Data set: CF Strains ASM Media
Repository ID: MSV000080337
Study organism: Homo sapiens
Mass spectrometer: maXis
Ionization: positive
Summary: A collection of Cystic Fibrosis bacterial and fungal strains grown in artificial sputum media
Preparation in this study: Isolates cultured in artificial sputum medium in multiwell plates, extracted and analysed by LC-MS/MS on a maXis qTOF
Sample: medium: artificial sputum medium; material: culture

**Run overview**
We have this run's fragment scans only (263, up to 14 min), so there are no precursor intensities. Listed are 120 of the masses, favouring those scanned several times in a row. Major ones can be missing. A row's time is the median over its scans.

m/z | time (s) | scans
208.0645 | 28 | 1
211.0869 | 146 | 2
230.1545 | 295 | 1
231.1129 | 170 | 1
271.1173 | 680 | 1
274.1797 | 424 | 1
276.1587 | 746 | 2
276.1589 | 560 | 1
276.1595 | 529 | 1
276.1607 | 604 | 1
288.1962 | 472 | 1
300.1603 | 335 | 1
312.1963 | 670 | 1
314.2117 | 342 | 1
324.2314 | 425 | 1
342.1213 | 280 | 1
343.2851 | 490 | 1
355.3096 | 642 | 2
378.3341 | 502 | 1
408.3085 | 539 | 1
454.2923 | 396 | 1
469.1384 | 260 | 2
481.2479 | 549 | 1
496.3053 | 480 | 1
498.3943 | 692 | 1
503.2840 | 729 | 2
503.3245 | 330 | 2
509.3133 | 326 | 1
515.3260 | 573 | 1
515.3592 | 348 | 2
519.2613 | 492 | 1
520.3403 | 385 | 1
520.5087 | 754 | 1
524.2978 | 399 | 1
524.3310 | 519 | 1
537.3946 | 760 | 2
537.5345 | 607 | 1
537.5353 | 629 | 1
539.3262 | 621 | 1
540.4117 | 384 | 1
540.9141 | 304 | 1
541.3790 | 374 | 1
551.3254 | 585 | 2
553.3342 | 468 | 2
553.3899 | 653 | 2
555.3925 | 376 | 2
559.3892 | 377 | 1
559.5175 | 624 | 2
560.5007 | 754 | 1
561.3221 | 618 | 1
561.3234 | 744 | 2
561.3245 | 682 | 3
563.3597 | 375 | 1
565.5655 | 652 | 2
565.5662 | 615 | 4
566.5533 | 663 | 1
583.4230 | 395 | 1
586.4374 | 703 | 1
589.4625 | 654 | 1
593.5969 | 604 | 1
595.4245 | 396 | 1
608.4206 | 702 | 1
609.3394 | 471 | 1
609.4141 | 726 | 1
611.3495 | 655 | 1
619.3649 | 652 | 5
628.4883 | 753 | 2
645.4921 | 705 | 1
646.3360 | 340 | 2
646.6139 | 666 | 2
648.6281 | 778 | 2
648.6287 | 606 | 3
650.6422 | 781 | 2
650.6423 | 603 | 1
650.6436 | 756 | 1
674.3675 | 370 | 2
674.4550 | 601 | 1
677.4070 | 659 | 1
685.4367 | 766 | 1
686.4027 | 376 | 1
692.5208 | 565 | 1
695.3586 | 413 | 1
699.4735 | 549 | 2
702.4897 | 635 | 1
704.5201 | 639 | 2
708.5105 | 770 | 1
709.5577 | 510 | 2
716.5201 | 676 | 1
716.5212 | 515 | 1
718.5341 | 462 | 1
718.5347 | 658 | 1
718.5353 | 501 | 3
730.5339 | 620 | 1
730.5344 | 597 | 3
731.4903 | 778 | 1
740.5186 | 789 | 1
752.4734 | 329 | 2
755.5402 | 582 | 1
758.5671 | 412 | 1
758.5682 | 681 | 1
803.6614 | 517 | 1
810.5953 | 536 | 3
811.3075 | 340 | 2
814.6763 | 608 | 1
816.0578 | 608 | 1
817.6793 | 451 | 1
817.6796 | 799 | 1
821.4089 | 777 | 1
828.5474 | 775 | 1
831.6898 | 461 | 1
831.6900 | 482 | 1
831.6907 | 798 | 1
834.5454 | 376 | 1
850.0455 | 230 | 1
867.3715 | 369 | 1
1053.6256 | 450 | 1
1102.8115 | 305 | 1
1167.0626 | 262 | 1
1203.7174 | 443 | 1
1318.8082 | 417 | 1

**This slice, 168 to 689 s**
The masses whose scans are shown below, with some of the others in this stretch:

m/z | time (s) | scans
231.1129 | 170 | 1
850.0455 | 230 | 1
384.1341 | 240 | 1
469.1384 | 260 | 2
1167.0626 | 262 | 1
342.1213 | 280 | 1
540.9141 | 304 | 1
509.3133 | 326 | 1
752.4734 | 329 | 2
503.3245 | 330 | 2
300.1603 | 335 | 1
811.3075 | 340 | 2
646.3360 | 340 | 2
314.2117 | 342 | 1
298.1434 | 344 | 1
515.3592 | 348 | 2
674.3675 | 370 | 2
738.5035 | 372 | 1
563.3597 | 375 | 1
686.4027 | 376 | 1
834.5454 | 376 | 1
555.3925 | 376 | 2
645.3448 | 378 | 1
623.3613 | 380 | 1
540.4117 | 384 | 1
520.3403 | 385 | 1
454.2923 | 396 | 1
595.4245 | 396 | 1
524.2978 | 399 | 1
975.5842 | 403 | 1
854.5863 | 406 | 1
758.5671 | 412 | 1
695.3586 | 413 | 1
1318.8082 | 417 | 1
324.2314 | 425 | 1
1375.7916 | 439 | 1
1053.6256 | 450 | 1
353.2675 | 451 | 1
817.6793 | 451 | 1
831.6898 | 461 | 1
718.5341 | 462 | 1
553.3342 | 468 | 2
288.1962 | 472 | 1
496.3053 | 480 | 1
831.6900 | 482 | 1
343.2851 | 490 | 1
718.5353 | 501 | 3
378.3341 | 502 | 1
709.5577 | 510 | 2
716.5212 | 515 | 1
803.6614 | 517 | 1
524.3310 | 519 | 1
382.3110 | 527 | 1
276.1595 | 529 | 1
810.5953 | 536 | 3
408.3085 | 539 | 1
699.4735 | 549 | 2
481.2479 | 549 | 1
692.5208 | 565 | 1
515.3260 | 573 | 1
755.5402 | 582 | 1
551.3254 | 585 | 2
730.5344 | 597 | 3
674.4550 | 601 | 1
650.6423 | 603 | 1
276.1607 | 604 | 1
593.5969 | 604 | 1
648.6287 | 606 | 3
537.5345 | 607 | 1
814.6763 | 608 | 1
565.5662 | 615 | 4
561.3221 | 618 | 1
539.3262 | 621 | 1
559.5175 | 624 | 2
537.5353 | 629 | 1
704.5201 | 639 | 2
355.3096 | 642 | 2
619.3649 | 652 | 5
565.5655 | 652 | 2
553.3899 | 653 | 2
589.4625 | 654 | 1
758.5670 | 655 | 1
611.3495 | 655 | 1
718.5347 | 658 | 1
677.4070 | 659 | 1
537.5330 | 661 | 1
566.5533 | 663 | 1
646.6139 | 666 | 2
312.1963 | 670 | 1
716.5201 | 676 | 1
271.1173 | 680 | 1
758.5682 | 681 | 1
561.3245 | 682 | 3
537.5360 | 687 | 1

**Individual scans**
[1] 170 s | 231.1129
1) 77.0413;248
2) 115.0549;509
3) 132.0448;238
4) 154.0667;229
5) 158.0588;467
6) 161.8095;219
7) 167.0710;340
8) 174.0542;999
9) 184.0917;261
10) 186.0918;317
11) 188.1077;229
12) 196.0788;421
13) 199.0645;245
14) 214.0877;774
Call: C13H15N2O2+; most likely C13H14N2O2 as [M+H]+. No structure assigned. Much of the strong signal is not assigned to this ion.

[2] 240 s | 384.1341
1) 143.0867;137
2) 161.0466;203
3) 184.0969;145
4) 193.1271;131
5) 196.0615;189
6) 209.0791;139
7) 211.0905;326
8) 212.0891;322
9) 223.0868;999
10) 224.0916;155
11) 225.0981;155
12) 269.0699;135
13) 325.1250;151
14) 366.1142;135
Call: Fragments with one fitting formula: 143.0867 C11H11+. No confident formula. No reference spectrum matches.

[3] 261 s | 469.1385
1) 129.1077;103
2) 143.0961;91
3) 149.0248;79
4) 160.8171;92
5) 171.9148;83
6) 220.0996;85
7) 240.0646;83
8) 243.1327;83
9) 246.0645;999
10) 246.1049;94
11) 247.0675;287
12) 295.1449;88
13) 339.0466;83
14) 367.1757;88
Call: [2M+Na]+ of C13H9N3O, probably phenazine-1-carboxamide, NC(=O)c1cccc2nc3ccccc3nc12. Class: Diazanaphthalenes. This ion alone may not settle the call.

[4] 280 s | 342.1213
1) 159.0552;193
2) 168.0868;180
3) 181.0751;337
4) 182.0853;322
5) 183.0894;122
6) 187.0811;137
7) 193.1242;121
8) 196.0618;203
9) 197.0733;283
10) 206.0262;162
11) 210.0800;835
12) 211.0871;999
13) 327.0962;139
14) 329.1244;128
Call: Precursor loses C5H8O4 to 210.0800, C6H10O4 to 196.0618. No confident formula. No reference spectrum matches.

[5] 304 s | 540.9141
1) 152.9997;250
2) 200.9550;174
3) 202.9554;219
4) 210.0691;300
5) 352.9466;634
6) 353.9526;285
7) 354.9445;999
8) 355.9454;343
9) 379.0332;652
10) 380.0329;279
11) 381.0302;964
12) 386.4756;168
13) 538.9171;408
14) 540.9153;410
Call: No confident formula. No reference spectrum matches.

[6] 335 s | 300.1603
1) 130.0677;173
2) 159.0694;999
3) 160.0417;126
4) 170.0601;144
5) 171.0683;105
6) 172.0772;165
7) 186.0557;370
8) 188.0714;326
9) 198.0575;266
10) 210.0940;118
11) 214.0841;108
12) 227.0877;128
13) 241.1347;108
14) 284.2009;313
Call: C18H22NO3+; most likely C18H21NO3 as [M+H]+. No structure assigned.

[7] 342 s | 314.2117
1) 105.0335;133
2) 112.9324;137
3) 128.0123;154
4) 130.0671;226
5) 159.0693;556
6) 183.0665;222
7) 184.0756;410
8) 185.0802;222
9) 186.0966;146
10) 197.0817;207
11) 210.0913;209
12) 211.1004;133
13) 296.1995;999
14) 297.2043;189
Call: Precursor loses H2O to 296.1995. No confident formula. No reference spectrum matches.

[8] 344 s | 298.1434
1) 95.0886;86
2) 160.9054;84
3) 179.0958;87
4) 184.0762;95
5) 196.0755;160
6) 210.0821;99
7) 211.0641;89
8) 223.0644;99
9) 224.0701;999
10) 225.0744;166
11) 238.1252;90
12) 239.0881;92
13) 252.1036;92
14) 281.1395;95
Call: C18H20NO3+; most likely C18H19NO3 as [M+H]+. No structure assigned.
Annotated peaks:
  m/z 252.1036 C16H14NO2+ loss of C2H6O
  m/z 224.0701 C14H10NO2+ loss of C4H10O
  m/z 196.0755 C13H10NO+
  m/z 184.0762 C12H10NO+

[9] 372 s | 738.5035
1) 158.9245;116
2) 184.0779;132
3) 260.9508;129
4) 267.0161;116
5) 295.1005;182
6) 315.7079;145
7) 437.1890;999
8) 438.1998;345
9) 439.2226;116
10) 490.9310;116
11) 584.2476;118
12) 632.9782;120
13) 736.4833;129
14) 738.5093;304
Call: Best ion formula, uncertain: C41H73NO8P+. A better scan would help confirm this. Much of the strong signal is not assigned to this ion.

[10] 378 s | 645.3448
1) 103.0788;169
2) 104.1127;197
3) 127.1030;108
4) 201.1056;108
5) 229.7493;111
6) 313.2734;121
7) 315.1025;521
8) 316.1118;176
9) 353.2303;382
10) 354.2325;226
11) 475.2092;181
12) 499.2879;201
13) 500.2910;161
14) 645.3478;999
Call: The ion is C30H54NaO13+. A better scan would help confirm this.

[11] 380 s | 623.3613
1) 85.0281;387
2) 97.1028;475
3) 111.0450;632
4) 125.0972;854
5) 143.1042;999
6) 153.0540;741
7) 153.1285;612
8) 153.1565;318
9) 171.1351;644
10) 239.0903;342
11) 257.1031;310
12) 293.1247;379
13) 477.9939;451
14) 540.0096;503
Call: Best ion formula, uncertain: C30H55O13+.

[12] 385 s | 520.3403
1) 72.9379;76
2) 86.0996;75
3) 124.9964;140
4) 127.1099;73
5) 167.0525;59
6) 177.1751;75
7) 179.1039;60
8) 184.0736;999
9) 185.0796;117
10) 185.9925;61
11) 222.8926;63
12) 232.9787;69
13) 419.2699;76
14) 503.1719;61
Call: A weak lead: LPC 18:2, C26H50NO7P, [M+H]+.
Annotated peaks:
  m/z 419.2699 C25H40O3P+
  m/z 184.0736 C5H15NO4P+

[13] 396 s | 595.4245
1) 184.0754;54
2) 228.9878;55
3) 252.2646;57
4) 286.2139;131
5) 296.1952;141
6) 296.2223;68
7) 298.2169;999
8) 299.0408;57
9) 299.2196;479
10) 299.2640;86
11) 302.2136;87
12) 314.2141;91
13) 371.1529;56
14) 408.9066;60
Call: Best ion formula, uncertain: C40H55N2O2+. A better scan would help confirm this.
Annotated peaks:
  m/z 314.2141 C20H28NO2+
  m/z 302.2136 C19H28NO2+
  m/z 298.2169 C20H28NO+
  m/z 184.0754 C12H10NO+

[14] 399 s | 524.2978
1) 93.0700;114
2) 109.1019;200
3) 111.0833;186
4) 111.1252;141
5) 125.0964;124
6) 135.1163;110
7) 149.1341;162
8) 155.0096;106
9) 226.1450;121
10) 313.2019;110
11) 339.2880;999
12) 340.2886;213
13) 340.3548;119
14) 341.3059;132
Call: A weak lead: LPS 18:1, C24H46NO9P, [M+H]+.
Annotated peaks:
  m/z 341.3059 C21H41O3+
  m/z 340.3548 C22H46NO+
  m/z 339.2880 C21H39O3+
  m/z 313.2019 C17H29O5+
  m/z 226.1450 C12H20NO3+
  m/z 155.0096 C3H8O5P+
  m/z 135.1163 C10H15+
  m/z 125.0964 C8H13O+
  m/z 109.1019 C8H13+
  m/z 93.0700 C7H9+

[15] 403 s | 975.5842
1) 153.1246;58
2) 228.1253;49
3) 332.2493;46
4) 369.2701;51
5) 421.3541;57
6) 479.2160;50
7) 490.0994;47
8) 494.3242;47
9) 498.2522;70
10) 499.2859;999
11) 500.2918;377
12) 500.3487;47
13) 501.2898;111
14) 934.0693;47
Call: Best ion formula, uncertain: C48H88NaO18+. This ion alone may not settle the call.
Annotated peaks:
  m/z 501.2898 C22H45O12+
  m/z 421.3541 C23H49O6+
  m/z 153.1246 C8H18NaO+

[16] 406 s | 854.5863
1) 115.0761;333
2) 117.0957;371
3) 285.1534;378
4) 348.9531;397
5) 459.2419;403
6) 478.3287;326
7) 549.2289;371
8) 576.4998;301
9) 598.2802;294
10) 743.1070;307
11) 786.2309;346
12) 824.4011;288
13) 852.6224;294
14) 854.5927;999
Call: Best ion formula, uncertain: C45H86NNaO10P+. This ion alone may not settle the call.

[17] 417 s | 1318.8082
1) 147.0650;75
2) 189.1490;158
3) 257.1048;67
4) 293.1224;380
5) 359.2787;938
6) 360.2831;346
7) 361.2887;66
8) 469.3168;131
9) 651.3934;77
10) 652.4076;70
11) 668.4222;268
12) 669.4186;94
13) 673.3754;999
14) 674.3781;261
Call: C64H120NO26+; most likely C32H58O13 as [2M+NH4]+. No structure assigned. This ion alone may not settle the call.
Annotated peaks:
  m/z 469.3168 C26H45O7+
  m/z 359.2787 C20H39O5+
  m/z 293.1224 C12H21O8+
  m/z 189.1490 C10H21O3+
  m/z 147.0650 C6H11O4+

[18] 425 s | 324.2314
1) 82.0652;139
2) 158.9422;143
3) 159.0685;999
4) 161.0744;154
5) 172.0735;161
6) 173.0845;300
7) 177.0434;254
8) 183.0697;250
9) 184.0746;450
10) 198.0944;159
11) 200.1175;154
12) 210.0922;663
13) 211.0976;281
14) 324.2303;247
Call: Tentative formulas, best first: C22H30NO+ 0.71. Top candidate: [M+H]+ of C22H29NO. If C22H30NO+: peaks explained: 210.0922 C14H12NO+, 184.0746 C12H10NO+, 82.0652 C5H8N+. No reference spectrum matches.

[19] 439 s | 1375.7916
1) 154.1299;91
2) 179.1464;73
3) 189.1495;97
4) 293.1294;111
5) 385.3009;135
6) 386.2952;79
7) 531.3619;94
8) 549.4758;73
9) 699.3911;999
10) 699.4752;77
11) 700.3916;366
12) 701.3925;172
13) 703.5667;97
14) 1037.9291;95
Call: The ion is C68H120NaO26+. This ion alone may not settle the call. Much of the strong signal is not assigned to this ion.

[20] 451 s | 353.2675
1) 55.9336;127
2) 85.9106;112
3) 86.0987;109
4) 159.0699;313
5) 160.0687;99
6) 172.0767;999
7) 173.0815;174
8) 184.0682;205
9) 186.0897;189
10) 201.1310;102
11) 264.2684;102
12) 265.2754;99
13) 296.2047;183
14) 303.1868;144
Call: Best ion formula, uncertain: C24H34NO+. What was isolated is the M+1 isotope of that ion.

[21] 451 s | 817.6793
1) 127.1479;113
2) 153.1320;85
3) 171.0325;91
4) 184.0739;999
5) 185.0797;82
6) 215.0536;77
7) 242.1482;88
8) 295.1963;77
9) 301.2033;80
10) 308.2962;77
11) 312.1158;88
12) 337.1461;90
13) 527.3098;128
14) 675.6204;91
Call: Probably PC O-38:2, C46H90NO7P, as [M+NH4]+.
Annotated peaks:
  m/z 308.2962 C20H38NO+
  m/z 184.0739 C5H15NO4P+
  m/z 127.1479 C9H19+

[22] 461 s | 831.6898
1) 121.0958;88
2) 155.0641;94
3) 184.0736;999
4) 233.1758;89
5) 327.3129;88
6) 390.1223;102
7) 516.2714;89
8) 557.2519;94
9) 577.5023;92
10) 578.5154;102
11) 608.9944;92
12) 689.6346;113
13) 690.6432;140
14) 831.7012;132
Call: Best ion formula, uncertain: C47H96N2O7P+. A better scan would help confirm this.
Annotated peaks:
  m/z 831.7012 precursor
  m/z 690.6432 C44H84NO4+
  m/z 578.5154 C36H68NO4+
  m/z 233.1758 C12H25O4+
  m/z 184.0736 C5H15NO4P+

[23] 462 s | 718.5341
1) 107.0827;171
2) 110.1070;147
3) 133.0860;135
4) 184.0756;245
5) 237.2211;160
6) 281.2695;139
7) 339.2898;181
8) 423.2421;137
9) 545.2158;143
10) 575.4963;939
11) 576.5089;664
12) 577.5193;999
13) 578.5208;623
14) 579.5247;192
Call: Best ion formula, uncertain: C39H77NO8P+.
Annotated peaks:
  m/z 577.5193 C37H69O4+
  m/z 576.5089 C33H71NO4P+
  m/z 339.2898 C21H39O3+
  m/z 237.2211 C16H29O+
  m/z 184.0756 C12H10NO+

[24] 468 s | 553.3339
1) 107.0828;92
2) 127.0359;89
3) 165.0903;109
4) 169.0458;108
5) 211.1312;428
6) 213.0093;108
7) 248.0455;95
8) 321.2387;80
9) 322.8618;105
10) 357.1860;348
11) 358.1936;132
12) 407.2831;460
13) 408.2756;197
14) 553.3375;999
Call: The ion is C28H50NaO9+. A better scan would help confirm this.

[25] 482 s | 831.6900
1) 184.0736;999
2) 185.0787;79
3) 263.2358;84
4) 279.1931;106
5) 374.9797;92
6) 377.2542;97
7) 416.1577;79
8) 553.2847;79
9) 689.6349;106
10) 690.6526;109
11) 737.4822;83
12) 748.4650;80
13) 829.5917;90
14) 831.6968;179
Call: Best ion formula, uncertain: C47H96N2O7P+.
Annotated peaks:
  m/z 831.6968 precursor
  m/z 690.6526 C41H89NO4P+
  m/z 263.2358 C18H31O+
  m/z 184.0736 C5H15NO4P+

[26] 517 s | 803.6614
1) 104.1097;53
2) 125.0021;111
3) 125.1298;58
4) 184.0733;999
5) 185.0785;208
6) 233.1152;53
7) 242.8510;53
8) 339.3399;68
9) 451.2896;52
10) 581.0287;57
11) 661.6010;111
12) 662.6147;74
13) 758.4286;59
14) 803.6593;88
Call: C45H92N2O7P+; most likely C45H91N2O7P as [M+H]+. No structure assigned.
Annotated peaks:
  m/z 803.6593 precursor
  m/z 451.2896 C21H44N2O6P+
  m/z 339.3399 C21H43N2O+
  m/z 184.0733 C5H15NO4P+

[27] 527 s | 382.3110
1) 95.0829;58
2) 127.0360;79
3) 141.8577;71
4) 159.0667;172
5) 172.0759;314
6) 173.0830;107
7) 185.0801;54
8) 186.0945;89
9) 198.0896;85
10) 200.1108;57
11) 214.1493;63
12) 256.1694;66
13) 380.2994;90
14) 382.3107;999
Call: Best ion formula, uncertain: C26H40NO+.

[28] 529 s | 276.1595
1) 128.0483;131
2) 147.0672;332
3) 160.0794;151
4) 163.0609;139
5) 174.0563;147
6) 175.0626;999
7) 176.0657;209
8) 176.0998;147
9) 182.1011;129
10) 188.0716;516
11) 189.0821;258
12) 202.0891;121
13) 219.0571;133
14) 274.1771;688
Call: C16H22NO3+; most likely C16H21NO3 as [M+H]+. No structure assigned. Much of the strong signal is not assigned to this ion.

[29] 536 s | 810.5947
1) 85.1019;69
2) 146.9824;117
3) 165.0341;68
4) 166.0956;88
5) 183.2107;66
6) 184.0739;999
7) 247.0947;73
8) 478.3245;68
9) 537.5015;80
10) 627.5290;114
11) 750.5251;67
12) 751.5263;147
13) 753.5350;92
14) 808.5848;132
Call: C46H85NO8P+; most likely C46H84NO8P as [M+H]+. No structure assigned. A better scan would help confirm this.
Annotated peaks:
  m/z 751.5263 C43H76O8P+ loss of C3H9N
  m/z 537.5015 C38H65O+
  m/z 184.0739 C5H15NO4P+
  m/z 183.2107 C13H27+
  m/z 85.1019 C6H13+

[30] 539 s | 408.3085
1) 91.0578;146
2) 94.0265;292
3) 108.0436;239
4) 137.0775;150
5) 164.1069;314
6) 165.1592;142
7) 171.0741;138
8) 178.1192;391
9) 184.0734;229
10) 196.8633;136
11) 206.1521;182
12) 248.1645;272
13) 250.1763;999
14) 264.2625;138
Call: Best ion formula, uncertain: C24H42NO4+. A better scan would help confirm this. Much of the strong signal is not assigned to this ion.

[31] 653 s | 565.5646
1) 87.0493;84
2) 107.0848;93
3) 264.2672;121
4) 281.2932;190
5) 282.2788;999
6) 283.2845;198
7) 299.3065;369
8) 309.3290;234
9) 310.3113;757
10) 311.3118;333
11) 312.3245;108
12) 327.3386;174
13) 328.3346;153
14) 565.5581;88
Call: Likely N-[2-(hexadecanoylamino)ethyl]octadecanamide, CCCCCCCCCCCCCCCCCC(=O)NCCNC(=O)CCCCCCCCCCCCCCC or a close isomer (C36H72N2O2, [M+H]+).
Annotated peaks:
  m/z 327.3386 C20H43N2O+
  m/z 312.3245 C20H42NO+
  m/z 310.3113 C20H40NO+
  m/z 309.3290 C20H41N2+
  m/z 299.3065 C18H39N2O+
  m/z 282.2788 C18H36NO+
  m/z 281.2932 C18H37N2+
  m/z 264.2672 C18H34N+
  m/z 107.0848 C8H11+

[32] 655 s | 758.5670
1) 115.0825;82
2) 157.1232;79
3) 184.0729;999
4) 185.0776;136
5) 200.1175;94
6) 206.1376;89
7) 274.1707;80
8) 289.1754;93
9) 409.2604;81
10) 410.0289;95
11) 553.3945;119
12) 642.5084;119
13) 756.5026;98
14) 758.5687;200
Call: C42H81NO8P+; most likely C42H80NO8P as [M+H]+. No structure assigned.
Annotated peaks:
  m/z 758.5687 precursor
  m/z 206.1376 C9H20NO4+
  m/z 184.0729 C5H15NO4P+
  m/z 157.1232 C9H17O2+

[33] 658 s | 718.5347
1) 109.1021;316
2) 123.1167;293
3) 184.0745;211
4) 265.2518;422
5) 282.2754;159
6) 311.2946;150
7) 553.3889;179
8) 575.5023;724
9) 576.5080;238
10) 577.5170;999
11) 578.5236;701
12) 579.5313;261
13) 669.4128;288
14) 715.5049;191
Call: Best ion formula, uncertain: C39H77NO8P+. Class: Glycerophospholipids.
Annotated peaks:
  m/z 578.5236 C33H73NO4P+
  m/z 577.5170 C37H69O4+
  m/z 575.5023 C37H67O4+
  m/z 553.3889 C28H58O8P+
  m/z 311.2946 C20H39O2+
  m/z 265.2518 C18H33O+
  m/z 123.1167 C9H15+
  m/z 109.1021 C8H13+

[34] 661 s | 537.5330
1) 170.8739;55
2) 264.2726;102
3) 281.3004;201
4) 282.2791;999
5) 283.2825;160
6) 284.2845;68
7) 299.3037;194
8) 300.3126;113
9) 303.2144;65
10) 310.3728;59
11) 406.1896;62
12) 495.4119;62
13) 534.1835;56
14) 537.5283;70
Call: C34H69N2O2+; most likely C34H68N2O2 as [M+H]+. No structure assigned. A better scan would help confirm this.
Chance of each structure for C34H68N2O2 [M+H]+:
  N-[2-(hexadecanoylamino)ethyl]hexadecanamide, CCCCCCCCCCCCCCCC(=O)NCCNC(=O)CCCCCCCCCCCCCCC (0.23)
  2-hexyl-N-[2-(2-hexyldecanoylamino)ethyl]decanamide, CCCCCCCCC(CCCCCC)C(=O)NCCNC(=O)C(CCCCCC)CCCCCCCC (0.03)
  other (0.74)
Annotated peaks:
  m/z 299.3037 C18H39N2O+
  m/z 282.2791 C18H36NO+

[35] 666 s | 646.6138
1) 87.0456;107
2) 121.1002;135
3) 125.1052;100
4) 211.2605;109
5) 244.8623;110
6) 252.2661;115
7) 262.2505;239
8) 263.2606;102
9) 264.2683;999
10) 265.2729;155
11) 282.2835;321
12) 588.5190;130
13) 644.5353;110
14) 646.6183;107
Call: C42H80NO3+; most likely C42H79NO3 as [M+H]+. No structure assigned.

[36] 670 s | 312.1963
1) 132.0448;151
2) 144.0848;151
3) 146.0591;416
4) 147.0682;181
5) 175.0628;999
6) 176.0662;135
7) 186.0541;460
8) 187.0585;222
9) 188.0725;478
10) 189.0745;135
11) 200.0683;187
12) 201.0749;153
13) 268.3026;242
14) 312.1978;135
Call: Best ion formula, uncertain: C20H26NO2+. Much of the strong signal is not assigned to this ion.

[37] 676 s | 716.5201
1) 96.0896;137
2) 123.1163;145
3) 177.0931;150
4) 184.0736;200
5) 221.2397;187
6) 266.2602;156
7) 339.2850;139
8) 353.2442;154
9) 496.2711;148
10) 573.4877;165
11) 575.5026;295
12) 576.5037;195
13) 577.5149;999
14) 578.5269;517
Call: Best ion formula, uncertain: C39H75NO8P+.

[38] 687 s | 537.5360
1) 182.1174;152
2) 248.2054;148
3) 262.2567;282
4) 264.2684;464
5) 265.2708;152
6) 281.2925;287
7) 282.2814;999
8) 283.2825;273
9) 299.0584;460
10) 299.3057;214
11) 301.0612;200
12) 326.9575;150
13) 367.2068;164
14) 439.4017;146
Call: Best ion formula, uncertain: C34H69N2O2+. Much of the strong signal is not assigned to this ion.

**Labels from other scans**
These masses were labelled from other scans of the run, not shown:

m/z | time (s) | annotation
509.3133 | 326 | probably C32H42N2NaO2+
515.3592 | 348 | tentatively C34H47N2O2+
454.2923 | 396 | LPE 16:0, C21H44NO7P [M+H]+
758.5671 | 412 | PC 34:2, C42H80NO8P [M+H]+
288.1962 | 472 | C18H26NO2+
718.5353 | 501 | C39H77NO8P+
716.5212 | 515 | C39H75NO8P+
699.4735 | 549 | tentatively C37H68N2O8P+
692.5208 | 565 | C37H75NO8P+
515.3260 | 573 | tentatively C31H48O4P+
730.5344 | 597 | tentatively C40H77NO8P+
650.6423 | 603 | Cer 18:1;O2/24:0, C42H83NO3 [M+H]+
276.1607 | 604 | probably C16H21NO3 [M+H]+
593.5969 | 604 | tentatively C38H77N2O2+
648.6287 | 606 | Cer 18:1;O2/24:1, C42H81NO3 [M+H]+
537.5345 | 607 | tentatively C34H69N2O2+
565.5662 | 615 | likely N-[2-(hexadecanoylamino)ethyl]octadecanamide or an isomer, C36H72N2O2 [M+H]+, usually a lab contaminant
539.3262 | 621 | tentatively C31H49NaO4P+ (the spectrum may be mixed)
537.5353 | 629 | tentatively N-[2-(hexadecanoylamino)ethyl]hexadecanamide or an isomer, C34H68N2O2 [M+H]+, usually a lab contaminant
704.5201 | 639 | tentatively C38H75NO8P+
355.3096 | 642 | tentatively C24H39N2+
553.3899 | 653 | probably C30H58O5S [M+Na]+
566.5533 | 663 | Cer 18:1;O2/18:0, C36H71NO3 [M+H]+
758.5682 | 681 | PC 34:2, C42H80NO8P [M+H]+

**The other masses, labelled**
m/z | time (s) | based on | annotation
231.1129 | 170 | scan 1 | probably C13H14N2O2 [M+H]+ (the spectrum may be mixed)
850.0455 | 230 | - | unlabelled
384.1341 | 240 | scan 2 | unlabelled
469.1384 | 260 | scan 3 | likely phenazine-1-carboxamide, C13H9N3O [2M+Na]+
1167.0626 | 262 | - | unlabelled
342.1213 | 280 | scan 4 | unlabelled
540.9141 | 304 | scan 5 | unlabelled
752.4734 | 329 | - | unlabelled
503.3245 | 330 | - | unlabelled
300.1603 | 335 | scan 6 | probably C18H21NO3 [M+H]+
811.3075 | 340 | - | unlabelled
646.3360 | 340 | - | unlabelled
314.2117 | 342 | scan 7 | unlabelled
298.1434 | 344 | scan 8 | probably C18H19NO3 [M+H]+
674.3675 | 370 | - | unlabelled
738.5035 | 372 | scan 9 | tentatively C41H73NO8P+ (the spectrum may be mixed)
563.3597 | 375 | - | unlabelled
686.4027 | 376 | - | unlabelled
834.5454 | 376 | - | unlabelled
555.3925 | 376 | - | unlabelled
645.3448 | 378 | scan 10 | probably C30H54NaO13+
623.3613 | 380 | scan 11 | tentatively C30H55O13+
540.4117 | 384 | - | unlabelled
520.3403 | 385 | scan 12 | tentatively LPC 18:2, C26H50NO7P [M+H]+
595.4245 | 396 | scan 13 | tentatively C40H55N2O2+
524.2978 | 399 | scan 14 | tentatively LPS 18:1, C24H46NO9P [M+H]+
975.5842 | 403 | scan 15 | tentatively C48H88NaO18+
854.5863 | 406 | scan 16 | tentatively C45H86NNaO10P+
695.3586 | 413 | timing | probably [M+2Na-H]+ of the molecule that gives 1318.8082 (C32H58O13)
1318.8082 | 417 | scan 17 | probably C32H58O13 [2M+NH4]+
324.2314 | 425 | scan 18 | unlabelled
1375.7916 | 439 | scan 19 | probably C68H120NaO26+ (the spectrum may be mixed)
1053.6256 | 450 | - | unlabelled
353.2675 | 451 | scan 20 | perhaps an isotope peak of C24H34NO+
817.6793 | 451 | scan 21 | likely PC O-38:2, C46H90NO7P [M+NH4]+
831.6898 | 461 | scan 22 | tentatively C47H96N2O7P+
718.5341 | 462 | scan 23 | tentatively C39H77NO8P+
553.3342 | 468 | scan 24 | probably C28H50NaO9+
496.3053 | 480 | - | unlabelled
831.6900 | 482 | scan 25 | tentatively C47H96N2O7P+
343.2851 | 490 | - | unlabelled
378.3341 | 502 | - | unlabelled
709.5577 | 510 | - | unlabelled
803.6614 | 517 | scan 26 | probably C45H91N2O7P [M+H]+
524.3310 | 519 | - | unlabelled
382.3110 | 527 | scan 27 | tentatively C26H40NO+
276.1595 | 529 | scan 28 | probably C16H21NO3 [M+H]+ (the spectrum may be mixed)
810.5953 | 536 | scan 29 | probably C46H84NO8P [M+H]+
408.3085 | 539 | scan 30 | tentatively C24H42NO4+ (the spectrum may be mixed)
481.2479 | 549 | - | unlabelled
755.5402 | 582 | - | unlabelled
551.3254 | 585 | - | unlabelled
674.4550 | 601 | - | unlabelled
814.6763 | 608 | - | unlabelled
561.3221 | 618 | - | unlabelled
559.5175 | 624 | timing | probably [M+Na]+ of the molecule that gives 537.5353 (tentatively N-[2-(hexadecanoylamino)ethyl]hexadecanamide or an isomer), usually a lab contaminant
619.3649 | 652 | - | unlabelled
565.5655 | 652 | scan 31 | likely N-[2-(hexadecanoylamino)ethyl]octadecanamide or an isomer, C36H72N2O2 [M+H]+, usually a lab contaminant
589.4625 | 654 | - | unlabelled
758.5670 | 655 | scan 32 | probably C42H80NO8P [M+H]+
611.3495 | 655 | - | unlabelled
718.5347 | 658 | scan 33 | tentatively C39H77NO8P+
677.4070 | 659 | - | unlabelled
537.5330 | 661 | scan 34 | probably C34H68N2O2 [M+H]+
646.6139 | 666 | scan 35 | probably C42H79NO3 [M+H]+
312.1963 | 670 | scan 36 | tentatively C20H26NO2+ (the spectrum may be mixed)
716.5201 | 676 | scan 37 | tentatively C39H75NO8P+
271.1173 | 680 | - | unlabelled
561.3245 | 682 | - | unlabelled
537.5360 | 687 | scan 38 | tentatively C34H69N2O2+ (the spectrum may be mixed)

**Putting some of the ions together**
- At 417 s, 2 masses probably come from one molecule, C32H58O13: 1318.8082 [2M+NH4]+ and 695.3586 [M+2Na-H]+.
- At 629 s, 2 masses probably come from one molecule, tentatively N-[2-(hexadecanoylamino)ethyl]hexadecanamide or an isomer (C34H68N2O2), usually a lab contaminant: 537.5353 [M+H]+ and 559.5175 [M+Na]+.